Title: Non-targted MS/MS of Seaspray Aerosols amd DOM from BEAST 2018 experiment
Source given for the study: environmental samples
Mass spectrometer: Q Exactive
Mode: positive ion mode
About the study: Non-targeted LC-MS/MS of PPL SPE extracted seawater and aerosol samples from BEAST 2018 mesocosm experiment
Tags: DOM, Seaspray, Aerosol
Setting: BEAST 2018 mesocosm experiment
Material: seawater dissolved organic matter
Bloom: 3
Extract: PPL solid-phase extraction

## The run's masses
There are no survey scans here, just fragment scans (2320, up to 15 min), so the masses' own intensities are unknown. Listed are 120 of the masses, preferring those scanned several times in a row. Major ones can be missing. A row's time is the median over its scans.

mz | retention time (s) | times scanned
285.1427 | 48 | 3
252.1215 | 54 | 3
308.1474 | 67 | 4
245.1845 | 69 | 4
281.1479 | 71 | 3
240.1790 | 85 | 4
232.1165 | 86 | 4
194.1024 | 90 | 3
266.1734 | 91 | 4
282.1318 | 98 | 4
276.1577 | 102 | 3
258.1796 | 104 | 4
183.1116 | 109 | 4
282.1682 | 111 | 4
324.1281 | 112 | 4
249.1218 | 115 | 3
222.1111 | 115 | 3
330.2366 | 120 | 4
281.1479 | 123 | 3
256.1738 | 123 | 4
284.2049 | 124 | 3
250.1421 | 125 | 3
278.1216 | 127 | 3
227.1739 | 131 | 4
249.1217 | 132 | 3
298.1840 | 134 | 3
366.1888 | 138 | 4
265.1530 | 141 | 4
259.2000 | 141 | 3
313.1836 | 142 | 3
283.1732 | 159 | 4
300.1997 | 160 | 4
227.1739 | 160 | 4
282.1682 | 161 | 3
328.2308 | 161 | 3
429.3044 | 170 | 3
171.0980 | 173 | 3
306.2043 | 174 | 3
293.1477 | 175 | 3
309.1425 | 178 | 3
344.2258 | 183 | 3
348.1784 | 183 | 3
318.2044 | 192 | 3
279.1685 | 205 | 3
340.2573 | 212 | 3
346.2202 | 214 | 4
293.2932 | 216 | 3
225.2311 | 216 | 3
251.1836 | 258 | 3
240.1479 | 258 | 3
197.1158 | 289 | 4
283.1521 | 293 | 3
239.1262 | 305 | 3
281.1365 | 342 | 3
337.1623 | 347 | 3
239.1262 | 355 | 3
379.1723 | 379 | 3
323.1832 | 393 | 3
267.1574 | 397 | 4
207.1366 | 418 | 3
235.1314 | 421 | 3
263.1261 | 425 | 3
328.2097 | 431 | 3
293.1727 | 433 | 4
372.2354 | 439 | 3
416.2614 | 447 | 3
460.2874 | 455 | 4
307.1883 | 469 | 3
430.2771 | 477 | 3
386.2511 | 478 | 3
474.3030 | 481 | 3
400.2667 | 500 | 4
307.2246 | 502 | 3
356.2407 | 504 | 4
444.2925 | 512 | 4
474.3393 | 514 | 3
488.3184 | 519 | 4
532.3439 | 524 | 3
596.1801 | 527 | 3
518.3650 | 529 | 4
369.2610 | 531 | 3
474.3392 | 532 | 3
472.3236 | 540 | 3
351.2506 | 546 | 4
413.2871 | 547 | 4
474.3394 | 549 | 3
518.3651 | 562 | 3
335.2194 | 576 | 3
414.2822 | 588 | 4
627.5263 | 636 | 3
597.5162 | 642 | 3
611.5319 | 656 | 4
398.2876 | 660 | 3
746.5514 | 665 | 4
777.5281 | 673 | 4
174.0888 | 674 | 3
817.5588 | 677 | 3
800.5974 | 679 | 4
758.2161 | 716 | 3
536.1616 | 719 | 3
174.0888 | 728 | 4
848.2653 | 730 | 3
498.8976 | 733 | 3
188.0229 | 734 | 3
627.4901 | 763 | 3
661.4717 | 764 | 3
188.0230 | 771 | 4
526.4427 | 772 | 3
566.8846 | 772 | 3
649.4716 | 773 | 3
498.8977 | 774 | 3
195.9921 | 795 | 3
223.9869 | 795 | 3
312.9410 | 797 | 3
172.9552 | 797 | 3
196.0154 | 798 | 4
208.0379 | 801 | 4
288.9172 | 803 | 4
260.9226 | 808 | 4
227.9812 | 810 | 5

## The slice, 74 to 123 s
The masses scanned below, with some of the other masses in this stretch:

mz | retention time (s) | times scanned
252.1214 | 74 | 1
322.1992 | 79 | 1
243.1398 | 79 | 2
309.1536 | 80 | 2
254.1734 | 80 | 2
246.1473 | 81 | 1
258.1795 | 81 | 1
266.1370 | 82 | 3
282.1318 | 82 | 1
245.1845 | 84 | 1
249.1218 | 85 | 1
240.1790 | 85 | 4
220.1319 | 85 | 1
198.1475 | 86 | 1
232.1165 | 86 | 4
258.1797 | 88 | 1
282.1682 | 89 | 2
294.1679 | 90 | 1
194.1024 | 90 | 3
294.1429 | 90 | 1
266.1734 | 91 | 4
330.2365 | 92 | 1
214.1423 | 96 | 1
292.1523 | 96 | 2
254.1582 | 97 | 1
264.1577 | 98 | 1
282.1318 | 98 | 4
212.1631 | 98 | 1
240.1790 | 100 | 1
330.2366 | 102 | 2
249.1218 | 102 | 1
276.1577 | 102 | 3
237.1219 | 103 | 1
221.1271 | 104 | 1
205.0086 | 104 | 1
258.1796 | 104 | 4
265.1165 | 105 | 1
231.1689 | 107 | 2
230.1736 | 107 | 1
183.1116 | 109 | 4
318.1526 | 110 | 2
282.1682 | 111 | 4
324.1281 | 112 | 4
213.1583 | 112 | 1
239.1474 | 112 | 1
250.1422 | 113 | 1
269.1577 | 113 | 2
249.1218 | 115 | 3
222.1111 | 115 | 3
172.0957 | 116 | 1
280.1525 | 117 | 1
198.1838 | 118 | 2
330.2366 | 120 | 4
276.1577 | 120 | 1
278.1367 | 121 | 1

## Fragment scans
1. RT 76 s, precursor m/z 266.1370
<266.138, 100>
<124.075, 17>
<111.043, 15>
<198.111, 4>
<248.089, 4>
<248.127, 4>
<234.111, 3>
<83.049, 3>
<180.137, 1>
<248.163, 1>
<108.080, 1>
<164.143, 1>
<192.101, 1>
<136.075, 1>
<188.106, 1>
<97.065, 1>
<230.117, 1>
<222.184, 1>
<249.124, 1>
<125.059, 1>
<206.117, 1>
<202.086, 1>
Composition C14H20NO4+; not identified further.
Fragment ions:
266.138 C14H20NO4+ (precursor)
248.127 C14H18NO3+ loss of H2O
234.111 C13H16NO3+ loss of CH4O
230.117 C14H16NO2+ loss of 2 H2O
202.086 C12H12NO2+
198.111 C10H16NO3+ loss of C4H4O
192.101 C11H14NO2+ loss of C3H6O2
188.106 C12H14NO+ loss of C2H6O3
180.137 C11H18NO+ loss of C3H2O3
164.143 C11H18N+
136.075 C8H10NO+
125.059 C7H9O2+
124.075 C7H10NO+
111.043 C6H7O2+
108.080 C7H10N+
97.065 C6H9O+
83.049 C5H7O+

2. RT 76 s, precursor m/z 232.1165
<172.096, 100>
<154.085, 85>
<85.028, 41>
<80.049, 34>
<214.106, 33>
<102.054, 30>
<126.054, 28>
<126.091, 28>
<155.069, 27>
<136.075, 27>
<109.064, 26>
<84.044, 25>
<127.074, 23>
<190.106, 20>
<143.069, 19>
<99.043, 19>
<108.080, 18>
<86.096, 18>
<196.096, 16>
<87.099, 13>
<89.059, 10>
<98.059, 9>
Likely formula C10H17NO5 ([M+H]+, ion C10H18NO5+).
Fragment ions:
214.106 C10H16NO4+ loss of H2O
196.096 C10H14NO3+ loss of 2 H2O
190.106 C8H16NO4+ loss of C2H2O
172.096 C8H14NO3+ loss of C2H4O2
155.069 C8H11O3+ loss of C2H7NO2
154.085 C8H12NO2+ loss of C2H6O3
143.069 C7H11O3+ loss of C3H7NO2
136.075 C8H10NO+
127.074 C7H11O2+
126.091 C7H12NO+
126.054 C6H8NO2+
109.064 C7H9O+
108.080 C7H10N+
102.054 C4H8NO2+
99.043 C5H7O2+
98.059 C5H8NO+
89.059 C4H9O2+
86.096 C5H12N+
85.028 C4H5O2+
84.044 C4H6NO+
80.049 C5H6N+

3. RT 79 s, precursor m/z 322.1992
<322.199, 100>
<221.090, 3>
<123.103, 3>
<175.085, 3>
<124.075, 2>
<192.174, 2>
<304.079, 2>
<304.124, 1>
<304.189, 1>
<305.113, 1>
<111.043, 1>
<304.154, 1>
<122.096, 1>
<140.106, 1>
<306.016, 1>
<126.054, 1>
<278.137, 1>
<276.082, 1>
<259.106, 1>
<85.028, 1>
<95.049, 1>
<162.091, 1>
Best ion formula, uncertain: C18H28NO4+.
Fragment ions:
322.199 C18H28NO4+ (precursor)
304.189 C18H26NO3+ loss of H2O
278.137 C15H20NO4+ loss of C3H8
192.174 C13H22N+
162.091 C10H12NO+
140.106 C8H14NO+
126.054 C6H8NO2+
124.075 C7H10NO+
122.096 C8H12N+
111.043 C6H7O2+
95.049 C6H7O+
85.028 C4H5O2+

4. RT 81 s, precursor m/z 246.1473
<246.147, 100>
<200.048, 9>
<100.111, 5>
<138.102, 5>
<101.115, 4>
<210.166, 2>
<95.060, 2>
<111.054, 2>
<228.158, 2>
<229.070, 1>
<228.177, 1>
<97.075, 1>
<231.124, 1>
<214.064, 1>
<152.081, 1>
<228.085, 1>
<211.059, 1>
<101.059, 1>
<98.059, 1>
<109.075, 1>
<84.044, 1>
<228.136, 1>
Best ion formula, uncertain: C15H20NO2+. A better scan would help confirm this.

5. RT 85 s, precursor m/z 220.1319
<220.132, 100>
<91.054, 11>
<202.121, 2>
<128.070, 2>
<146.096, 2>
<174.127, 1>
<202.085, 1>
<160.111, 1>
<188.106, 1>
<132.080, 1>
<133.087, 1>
Likely formula C13H17NO2 ([M+H]+, ion C13H18NO2+).
Structure candidates for C13H17NO2 [M+H]+, most likely first:
1-benzylpiperidine-3-carboxylic acid, O=C(O)C1CCCN(Cc2ccccc2)C1 (0.39)
none of these (0.61)
Fragment ions:
220.132 C13H18NO2+ (precursor)
202.121 C13H16NO+ loss of H2O
188.106 C12H14NO+ loss of CH4O
174.127 C12H16N+ loss of CH2O2
160.111 C11H14N+ loss of C2H4O2
146.096 C10H12N+ loss of C3H6O2
132.080 C9H10N+ loss of C4H8O2
128.070 C6H10NO2+ loss of C7H8
91.054 C7H7+

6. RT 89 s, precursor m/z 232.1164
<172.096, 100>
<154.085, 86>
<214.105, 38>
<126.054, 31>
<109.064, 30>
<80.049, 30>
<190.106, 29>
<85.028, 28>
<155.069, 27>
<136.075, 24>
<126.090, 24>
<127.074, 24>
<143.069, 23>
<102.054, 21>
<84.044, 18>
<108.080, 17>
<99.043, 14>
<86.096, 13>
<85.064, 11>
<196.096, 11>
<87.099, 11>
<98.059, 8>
Likely formula C10H17NO5 ([M+H]+, ion C10H18NO5+).
Fragment ions:
214.105 C10H16NO4+ loss of H2O
196.096 C10H14NO3+ loss of 2 H2O
190.106 C8H16NO4+ loss of C2H2O
172.096 C8H14NO3+ loss of C2H4O2
155.069 C8H11O3+ loss of C2H7NO2
154.085 C8H12NO2+ loss of C2H6O3
143.069 C7H11O3+ loss of C3H7NO2
136.075 C8H10NO+
127.074 C7H11O2+
126.090 C7H12NO+
126.054 C6H8NO2+
109.064 C7H9O+
108.080 C7H10N+
102.054 C4H8NO2+
99.043 C5H7O2+
98.059 C5H8NO+
86.096 C5H12N+
85.064 C5H9O+
85.028 C4H5O2+
84.044 C4H6NO+
80.049 C5H6N+

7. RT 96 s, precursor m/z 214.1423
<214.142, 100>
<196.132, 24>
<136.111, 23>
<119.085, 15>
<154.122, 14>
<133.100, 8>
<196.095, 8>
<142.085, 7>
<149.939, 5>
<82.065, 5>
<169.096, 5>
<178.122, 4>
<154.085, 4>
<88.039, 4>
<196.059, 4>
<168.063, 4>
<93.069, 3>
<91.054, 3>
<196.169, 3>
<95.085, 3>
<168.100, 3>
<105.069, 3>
Composition C11H20NO3+; not identified further.
Fragment ions:
214.142 C11H20NO3+ (precursor)
196.132 C11H18NO2+ loss of H2O
178.122 C11H16NO+ loss of 2 H2O
168.100 C9H14NO2+ loss of C2H6O
154.122 C9H16NO+ loss of C2H4O2
154.085 C8H12NO2+ loss of C3H8O
142.085 C7H12NO2+ loss of C4H8O
136.111 C9H14N+ loss of C2H6O3
133.100 C10H13+
119.085 C9H11+
105.069 C8H9+
95.085 C7H11+
93.069 C7H9+
91.054 C7H7+
88.039 C3H6NO2+
82.065 C5H8N+

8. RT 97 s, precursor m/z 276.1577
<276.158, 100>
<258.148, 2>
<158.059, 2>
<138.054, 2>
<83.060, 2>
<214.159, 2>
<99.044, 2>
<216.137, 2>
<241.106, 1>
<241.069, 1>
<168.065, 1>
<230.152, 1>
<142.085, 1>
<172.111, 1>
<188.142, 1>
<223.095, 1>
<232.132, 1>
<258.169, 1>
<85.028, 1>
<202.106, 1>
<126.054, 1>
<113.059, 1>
Likely formula C16H21NO3 ([M+H]+, ion C16H22NO3+).
Structure candidates for C16H21NO3 [M+H]+, most likely first:
Annotine, CC12CC34C5CCCN3CC=CC4(O)C1CC5OC2=O (0.42)
O=C1CC2=C(CCCN3CCC4=CCC(O)CC423)CO1 (0.16)
none of these (0.42)
Fragment ions:
276.158 C16H22NO3+ (precursor)
258.148 C16H20NO2+ loss of H2O
232.132 C14H18NO2+ loss of C2H4O
230.152 C15H20NO+ loss of CH2O2
216.137 C14H18NO+ loss of C2H4O2
214.159 C15H20N+ loss of CH2O3
188.142 C13H18N+ loss of C3H4O3
172.111 C12H14N+
168.065 C8H10NO3+
158.059 C10H8NO+
142.085 C7H12NO2+
138.054 C7H8NO2+
126.054 C6H8NO2+
113.059 C6H9O2+
99.044 C5H7O2+
85.028 C4H5O2+

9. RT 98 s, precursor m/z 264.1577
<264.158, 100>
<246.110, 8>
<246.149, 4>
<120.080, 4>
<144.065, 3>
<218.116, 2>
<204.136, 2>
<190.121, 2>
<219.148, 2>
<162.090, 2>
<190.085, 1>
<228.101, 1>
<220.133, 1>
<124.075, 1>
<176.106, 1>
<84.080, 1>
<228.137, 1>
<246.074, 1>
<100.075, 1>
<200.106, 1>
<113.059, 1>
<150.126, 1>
Composition C15H22NO3+; not identified further.
Fragment ions:
264.158 C15H22NO3+ (precursor)
228.137 C15H18NO+ loss of 2 H2O
220.133 C13H18NO2+ loss of C2H4O
218.116 C13H16NO2+ loss of C2H6O
204.136 C13H18NO+ loss of C2H4O2
200.106 C13H14NO+
190.121 C12H16NO+ loss of C3H6O2
190.085 C11H12NO2+ loss of C4H10O
176.106 C11H14NO+ loss of C4H8O2
162.090 C10H12NO+
150.126 C10H16N+
144.065 C6H10NO3+
124.075 C7H10NO+
120.080 C8H10N+
113.059 C6H9O2+
100.075 C5H10NO+
84.080 C5H10N+

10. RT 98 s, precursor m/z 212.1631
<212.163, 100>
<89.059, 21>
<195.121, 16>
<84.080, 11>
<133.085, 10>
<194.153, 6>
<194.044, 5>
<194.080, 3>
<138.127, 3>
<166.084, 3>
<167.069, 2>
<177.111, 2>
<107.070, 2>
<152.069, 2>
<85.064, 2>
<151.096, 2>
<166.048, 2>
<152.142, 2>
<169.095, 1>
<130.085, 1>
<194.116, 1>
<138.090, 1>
Best ion formula, uncertain: C12H22NO2+.

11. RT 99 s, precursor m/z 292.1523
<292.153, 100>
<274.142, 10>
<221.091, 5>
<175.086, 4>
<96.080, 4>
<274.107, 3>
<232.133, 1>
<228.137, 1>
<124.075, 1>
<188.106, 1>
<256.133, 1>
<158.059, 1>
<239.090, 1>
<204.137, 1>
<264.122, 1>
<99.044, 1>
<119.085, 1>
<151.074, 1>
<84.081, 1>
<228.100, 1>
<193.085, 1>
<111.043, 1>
Composition C16H22NO4+; not identified further.
Fragment ions:
292.153 C16H22NO4+ (precursor)
274.142 C16H20NO3+ loss of H2O
256.133 C16H18NO2+ loss of 2 H2O
232.133 C14H18NO2+ loss of C2H4O2
228.137 C15H18NO+ loss of CH2O2 + H2O
228.100 C14H14NO2+
204.137 C13H18NO+ loss of C3H4O3
193.085 C11H13O3+ loss of C5H9NO
188.106 C12H14NO+
158.059 C10H8NO+
151.074 C9H11O2+
124.075 C7H10NO+
119.085 C9H11+
111.043 C6H7O2+
99.044 C5H7O2+
96.080 C6H10N+
84.081 C5H10N+

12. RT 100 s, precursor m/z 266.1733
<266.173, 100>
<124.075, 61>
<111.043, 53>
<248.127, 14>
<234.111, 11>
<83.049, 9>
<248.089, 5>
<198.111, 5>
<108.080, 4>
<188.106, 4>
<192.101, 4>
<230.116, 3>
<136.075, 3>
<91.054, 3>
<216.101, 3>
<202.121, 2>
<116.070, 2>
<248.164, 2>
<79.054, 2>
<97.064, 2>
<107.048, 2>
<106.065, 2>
Composition C15H24NO3+; not identified further.
Fragment ions:
266.173 C15H24NO3+ (precursor)
202.121 C13H16NO+
198.111 C10H16NO3+ loss of C5H8
192.101 C11H14NO2+ loss of C4H10O
188.106 C12H14NO+
136.075 C8H10NO+
124.075 C7H10NO+
116.070 C5H10NO2+
111.043 C6H7O2+
108.080 C7H10N+
91.054 C7H7+
83.049 C5H7O+

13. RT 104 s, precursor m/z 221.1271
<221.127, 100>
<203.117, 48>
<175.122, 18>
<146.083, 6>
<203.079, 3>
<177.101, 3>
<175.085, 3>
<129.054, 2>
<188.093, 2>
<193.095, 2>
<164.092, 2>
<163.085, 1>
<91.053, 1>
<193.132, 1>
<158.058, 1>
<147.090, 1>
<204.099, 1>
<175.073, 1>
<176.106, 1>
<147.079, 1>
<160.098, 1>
Composition C12H17N2O2+; not identified further.
Fragment ions:
221.127 C12H17N2O2+ (precursor)
203.117 C12H15N2O+ loss of H2O
177.101 C10H13N2O+ loss of C2H4O
175.122 C11H15N2+ loss of CH2O2
175.085 C10H11N2O+ loss of C2H6O
146.083 C9H10N2+•

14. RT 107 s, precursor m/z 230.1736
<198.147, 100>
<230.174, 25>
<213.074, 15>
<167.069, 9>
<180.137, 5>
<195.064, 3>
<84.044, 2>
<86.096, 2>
Composition C12H24NO3+; not identified further.
Fragment ions:
230.174 C12H24NO3+ (precursor)
198.147 C11H20NO2+ loss of CH4O
180.137 C11H18NO+

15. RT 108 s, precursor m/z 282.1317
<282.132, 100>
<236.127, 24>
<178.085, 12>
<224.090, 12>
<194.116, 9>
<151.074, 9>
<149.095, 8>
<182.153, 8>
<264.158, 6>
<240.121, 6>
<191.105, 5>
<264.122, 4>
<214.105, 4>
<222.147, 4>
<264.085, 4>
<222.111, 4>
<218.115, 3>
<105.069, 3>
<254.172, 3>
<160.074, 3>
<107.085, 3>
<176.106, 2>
Likely formula C14H19NO5 ([M+H]+, ion C14H20NO5+).
Structure candidates for C14H19NO5 [M+H]+, most likely first:
CC(=O)C=CC=C(C)C1CNC(C(=O)O)C1CC(=O)O (in silico) (0.22)
none of these (0.78)
Fragment ions:
282.132 C14H20NO5+ (precursor)
264.122 C14H18NO4+ loss of H2O
240.121 C12H18NO4+ loss of C2H2O
236.127 C13H18NO3+ loss of CH2O2
224.090 C11H14NO4+ loss of C3H6O
222.111 C12H16NO3+ loss of C2H4O2
214.105 C10H16NO4+ loss of C4H4O
194.116 C11H16NO2+ loss of C3H4O3
191.105 C12H15O2+ loss of C2H5NO3
182.153 C11H20NO+ loss of C3O4
178.085 C10H12NO2+
176.106 C11H14NO+
160.074 C10H10NO+
151.074 C9H11O2+
149.095 C10H13O+
107.085 C8H11+
105.069 C8H9+

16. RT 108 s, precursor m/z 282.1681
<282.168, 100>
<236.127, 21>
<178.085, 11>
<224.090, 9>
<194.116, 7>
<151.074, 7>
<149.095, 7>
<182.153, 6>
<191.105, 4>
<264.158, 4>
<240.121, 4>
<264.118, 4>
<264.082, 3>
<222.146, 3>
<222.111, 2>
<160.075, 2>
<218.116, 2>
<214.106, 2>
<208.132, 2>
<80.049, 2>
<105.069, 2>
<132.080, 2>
Composition C15H24NO4+; not identified further.
Fragment ions:
282.168 C15H24NO4+ (precursor)
264.158 C15H22NO3+ loss of H2O
240.121 C12H18NO4+ loss of C3H6
236.127 C13H18NO3+ loss of C2H6O
224.090 C11H14NO4+ loss of C4H10
222.111 C12H16NO3+ loss of C3H8O
218.116 C13H16NO2+
214.106 C10H16NO4+ loss of C5H8
208.132 C12H18NO2+ loss of C3H6O2
194.116 C11H16NO2+ loss of C4H8O2
191.105 C12H15O2+ loss of C3H9NO2
182.153 C11H20NO+
178.085 C10H12NO2+
151.074 C9H11O2+
149.095 C10H13O+
132.080 C9H10N+
105.069 C8H9+
80.049 C5H6N+

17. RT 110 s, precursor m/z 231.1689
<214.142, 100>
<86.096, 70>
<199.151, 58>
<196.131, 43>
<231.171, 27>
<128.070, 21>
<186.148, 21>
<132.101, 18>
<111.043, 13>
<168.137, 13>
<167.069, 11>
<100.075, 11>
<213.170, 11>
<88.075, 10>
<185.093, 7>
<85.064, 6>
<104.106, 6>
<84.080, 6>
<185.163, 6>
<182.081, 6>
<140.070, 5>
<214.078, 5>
Composition C11H23N2O3+; not identified further.
Structure candidates for C11H22N2O3 [M+H]+, most likely first:
NC(=O)CCCCC(=O)NCCCCCO (in silico) (0.14)
none of these (0.86)
Fragment ions:
231.171 C11H23N2O3+ (precursor)
214.142 C11H20NO3+ loss of NH3
196.131 C11H18NO2+ loss of H2O + NH3
186.148 C10H20NO2+ loss of CH3NO
185.163 C10H21N2O+ loss of CH2O2
168.137 C10H18NO+ loss of CH5NO2
132.101 C6H14NO2+ loss of C5H9NO
128.070 C6H10NO2+
111.043 C6H7O2+
104.106 C5H14NO+
100.075 C5H10NO+
88.075 C4H10NO+
86.096 C5H12N+
85.064 C5H9O+
84.080 C5H10N+

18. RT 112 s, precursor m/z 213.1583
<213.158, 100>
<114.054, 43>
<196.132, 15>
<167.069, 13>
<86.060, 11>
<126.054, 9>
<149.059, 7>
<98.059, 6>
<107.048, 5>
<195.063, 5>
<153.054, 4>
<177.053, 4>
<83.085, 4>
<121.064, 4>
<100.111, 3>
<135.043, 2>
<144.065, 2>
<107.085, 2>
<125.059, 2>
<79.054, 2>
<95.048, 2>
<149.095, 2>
Composition C11H21N2O2+; not identified further.
Fragment ions:
213.158 C11H21N2O2+ (precursor)
196.132 C11H18NO2+ loss of NH3
149.095 C10H13O+
126.054 C6H8NO2+ loss of C5H13N
125.059 C7H9O2+ loss of C4H12N2
121.064 C8H9O+
114.054 C5H8NO2+ loss of C6H13N
107.085 C8H11+
107.048 C7H7O+
100.111 C6H14N+
98.059 C5H8NO+
95.048 C6H7O+
86.060 C4H8NO+
83.085 C6H11+
79.054 C6H7+

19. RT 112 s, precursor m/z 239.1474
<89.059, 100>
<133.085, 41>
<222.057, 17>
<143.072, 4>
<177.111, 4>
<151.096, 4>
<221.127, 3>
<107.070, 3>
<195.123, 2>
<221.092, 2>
Likely pentaethylene glycol, OCCOCCOCCOCCOCCO (C10H22O6, [M+H]+).
Structure candidates for C10H22O6 [M+H]+, most likely first:
pentaethylene glycol, OCCOCCOCCOCCOCCO (0.82)
none of these (0.18)
Fragment ions:
133.085 C6H13O3+ (piece *CCOCCOCCO)
89.059 C4H9O2+ (piece *CCOCCO)

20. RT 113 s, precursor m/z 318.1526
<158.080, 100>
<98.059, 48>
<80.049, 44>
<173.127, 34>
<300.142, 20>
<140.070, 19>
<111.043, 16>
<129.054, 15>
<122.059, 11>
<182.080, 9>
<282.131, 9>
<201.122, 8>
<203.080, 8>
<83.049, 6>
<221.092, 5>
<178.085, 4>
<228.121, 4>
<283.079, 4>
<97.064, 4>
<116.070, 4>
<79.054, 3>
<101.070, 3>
Composition C14H24NO7+; not identified further.
Fragment ions:
300.142 C14H22NO6+ loss of H2O
282.131 C14H20NO5+ loss of 2 H2O
182.080 C9H12NO3+
158.080 C7H12NO3+
140.070 C7H10NO2+
129.054 C6H9O3+
122.059 C7H8NO+
111.043 C6H7O2+
98.059 C5H8NO+
83.049 C5H7O+
80.049 C5H6N+

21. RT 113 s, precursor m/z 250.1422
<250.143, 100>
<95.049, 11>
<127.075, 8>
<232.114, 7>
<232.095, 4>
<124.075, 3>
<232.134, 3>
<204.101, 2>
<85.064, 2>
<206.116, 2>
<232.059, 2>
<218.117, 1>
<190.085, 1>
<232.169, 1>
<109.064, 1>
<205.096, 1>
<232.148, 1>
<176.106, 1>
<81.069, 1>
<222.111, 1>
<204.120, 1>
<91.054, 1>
Composition C14H20NO3+; not identified further.
Fragment ions:
250.143 C14H20NO3+ (precursor)
222.111 C12H16NO3+ loss of C2H4
218.117 C13H16NO2+ loss of CH4O
206.116 C12H16NO2+ loss of C2H4O
204.101 C12H14NO2+ loss of C2H6O
190.085 C11H12NO2+ loss of C3H8O
176.106 C11H14NO+ loss of C3H6O2
127.075 C7H11O2+
124.075 C7H10NO+
109.064 C7H9O+
95.049 C6H7O+
91.054 C7H7+
85.064 C5H9O+
81.069 C6H9+

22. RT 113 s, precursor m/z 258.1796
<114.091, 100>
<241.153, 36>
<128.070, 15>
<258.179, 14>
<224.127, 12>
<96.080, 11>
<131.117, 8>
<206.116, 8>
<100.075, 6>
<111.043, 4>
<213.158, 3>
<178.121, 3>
Likely formula C12H23N3O3 ([M+H]+, ion C12H24N3O3+).
Structure candidates for C12H23N3O3 [M+H]+, most likely first:
NC(=O)CCCCCNC(=O)CCCCC(N)=O (in silico) (0.18)
none of these (0.82)
Fragment ions:
258.179 C12H24N3O3+ (precursor)
241.153 C12H21N2O3+ loss of NH3
131.117 C6H15N2O+
128.070 C6H10NO2+
114.091 C6H12NO+
111.043 C6H7O2+
100.075 C5H10NO+
96.080 C6H10N+

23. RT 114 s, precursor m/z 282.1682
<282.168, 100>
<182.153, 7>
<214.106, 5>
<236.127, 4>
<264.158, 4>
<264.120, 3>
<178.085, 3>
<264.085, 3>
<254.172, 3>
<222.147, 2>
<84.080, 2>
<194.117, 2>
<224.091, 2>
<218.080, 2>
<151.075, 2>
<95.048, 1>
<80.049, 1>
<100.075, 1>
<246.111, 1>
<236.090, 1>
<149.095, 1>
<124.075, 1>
Likely formula C15H23NO4 ([M+H]+, ion C15H24NO4+).
Fragment ions:
282.168 C15H24NO4+ (precursor)
264.158 C15H22NO3+ loss of H2O
236.127 C13H18NO3+ loss of C2H6O
224.091 C11H14NO4+ loss of C4H10
222.147 C13H20NO2+ loss of C2H4O2
214.106 C10H16NO4+ loss of C5H8
194.117 C11H16NO2+ loss of C4H8O2
182.153 C11H20NO+
178.085 C10H12NO2+
151.075 C9H11O2+
149.095 C10H13O+
124.075 C7H10NO+
100.075 C5H10NO+
95.048 C6H7O+
84.080 C5H10N+
80.049 C5H6N+

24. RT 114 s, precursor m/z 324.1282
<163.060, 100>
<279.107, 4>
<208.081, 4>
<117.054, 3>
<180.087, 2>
Likely formula C13H17N5O5 ([M+H]+, ion C13H18N5O5+).
Fragment ions:
279.107 C12H15N4O4+ loss of CH3NO
163.060 C7H7N4O+

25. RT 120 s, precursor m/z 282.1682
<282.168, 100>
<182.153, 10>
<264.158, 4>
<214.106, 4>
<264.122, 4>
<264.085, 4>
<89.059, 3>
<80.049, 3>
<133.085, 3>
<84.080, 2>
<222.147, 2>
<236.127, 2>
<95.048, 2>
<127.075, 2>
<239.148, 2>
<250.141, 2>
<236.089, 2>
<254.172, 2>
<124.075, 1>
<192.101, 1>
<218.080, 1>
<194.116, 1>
Likely formula C15H23NO4 ([M+H]+, ion C15H24NO4+).
Fragment ions:
282.168 C15H24NO4+ (precursor)
264.158 C15H22NO3+ loss of H2O
250.141 C14H20NO3+ loss of CH4O
236.127 C13H18NO3+ loss of C2H6O
222.147 C13H20NO2+ loss of C2H4O2
214.106 C10H16NO4+ loss of C5H8
194.116 C11H16NO2+ loss of C4H8O2
192.101 C11H14NO2+ loss of C4H10O2
182.153 C11H20NO+
127.075 C7H11O2+
124.075 C7H10NO+
95.048 C6H7O+
84.080 C5H10N+
80.049 C5H6N+

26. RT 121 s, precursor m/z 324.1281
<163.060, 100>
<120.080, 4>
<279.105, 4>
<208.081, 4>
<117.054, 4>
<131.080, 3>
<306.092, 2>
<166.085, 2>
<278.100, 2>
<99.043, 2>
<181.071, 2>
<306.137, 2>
Likely formula C13H17N5O5 ([M+H]+, ion C13H18N5O5+).
Fragment ions:
163.060 C7H7N4O+
120.080 C8H10N+

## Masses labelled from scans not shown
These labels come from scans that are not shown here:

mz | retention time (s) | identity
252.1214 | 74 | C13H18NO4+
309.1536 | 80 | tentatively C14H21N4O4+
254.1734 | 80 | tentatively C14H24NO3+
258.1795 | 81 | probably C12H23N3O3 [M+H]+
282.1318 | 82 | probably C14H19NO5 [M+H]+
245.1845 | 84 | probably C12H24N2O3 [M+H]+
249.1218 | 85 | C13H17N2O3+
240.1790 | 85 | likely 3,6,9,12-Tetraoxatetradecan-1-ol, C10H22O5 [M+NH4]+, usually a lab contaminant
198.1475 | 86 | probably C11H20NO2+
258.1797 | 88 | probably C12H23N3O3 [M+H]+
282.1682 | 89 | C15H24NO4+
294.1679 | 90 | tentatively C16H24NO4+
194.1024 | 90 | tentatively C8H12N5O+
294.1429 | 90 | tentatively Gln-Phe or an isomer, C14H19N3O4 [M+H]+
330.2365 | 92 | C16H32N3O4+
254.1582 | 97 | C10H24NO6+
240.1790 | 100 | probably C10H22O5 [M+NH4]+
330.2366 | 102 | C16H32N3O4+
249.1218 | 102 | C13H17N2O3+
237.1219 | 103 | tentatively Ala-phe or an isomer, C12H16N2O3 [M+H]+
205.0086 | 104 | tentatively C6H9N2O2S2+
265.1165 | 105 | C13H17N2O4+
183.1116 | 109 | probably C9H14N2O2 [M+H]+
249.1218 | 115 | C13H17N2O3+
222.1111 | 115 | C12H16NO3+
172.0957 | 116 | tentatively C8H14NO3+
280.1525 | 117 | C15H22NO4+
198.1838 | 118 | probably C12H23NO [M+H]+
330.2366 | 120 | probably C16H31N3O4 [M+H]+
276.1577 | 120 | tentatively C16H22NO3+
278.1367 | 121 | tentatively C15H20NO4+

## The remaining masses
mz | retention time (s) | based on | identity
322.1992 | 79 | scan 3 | tentatively C18H28NO4+
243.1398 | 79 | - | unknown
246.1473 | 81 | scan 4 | tentatively C15H20NO2+
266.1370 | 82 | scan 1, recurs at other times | C14H20NO4+ (perhaps background, or a peak's tail)
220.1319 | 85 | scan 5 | probably C13H17NO2 [M+H]+
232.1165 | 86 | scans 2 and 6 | probably C10H17NO5 [M+H]+
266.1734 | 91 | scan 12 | C15H24NO3+
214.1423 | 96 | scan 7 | C11H20NO3+
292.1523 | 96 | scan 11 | C16H22NO4+
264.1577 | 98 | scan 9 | C15H22NO3+
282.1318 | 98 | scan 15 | probably C14H19NO5 [M+H]+
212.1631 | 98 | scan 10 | tentatively C12H22NO2+
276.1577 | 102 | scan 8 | probably C16H21NO3 [M+H]+
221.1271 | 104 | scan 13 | C12H17N2O2+
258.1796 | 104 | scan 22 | probably C12H23N3O3 [M+H]+
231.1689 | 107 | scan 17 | C11H23N2O3+
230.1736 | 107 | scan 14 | C12H24NO3+
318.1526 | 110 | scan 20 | C14H24NO7+
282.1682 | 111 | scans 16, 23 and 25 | probably C15H23NO4 [M+H]+
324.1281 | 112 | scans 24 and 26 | probably C13H17N5O5 [M+H]+
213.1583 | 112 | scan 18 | C11H21N2O2+
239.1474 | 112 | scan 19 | likely pentaethylene glycol, C10H22O6 [M+H]+, usually a lab contaminant
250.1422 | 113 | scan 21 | C14H20NO3+
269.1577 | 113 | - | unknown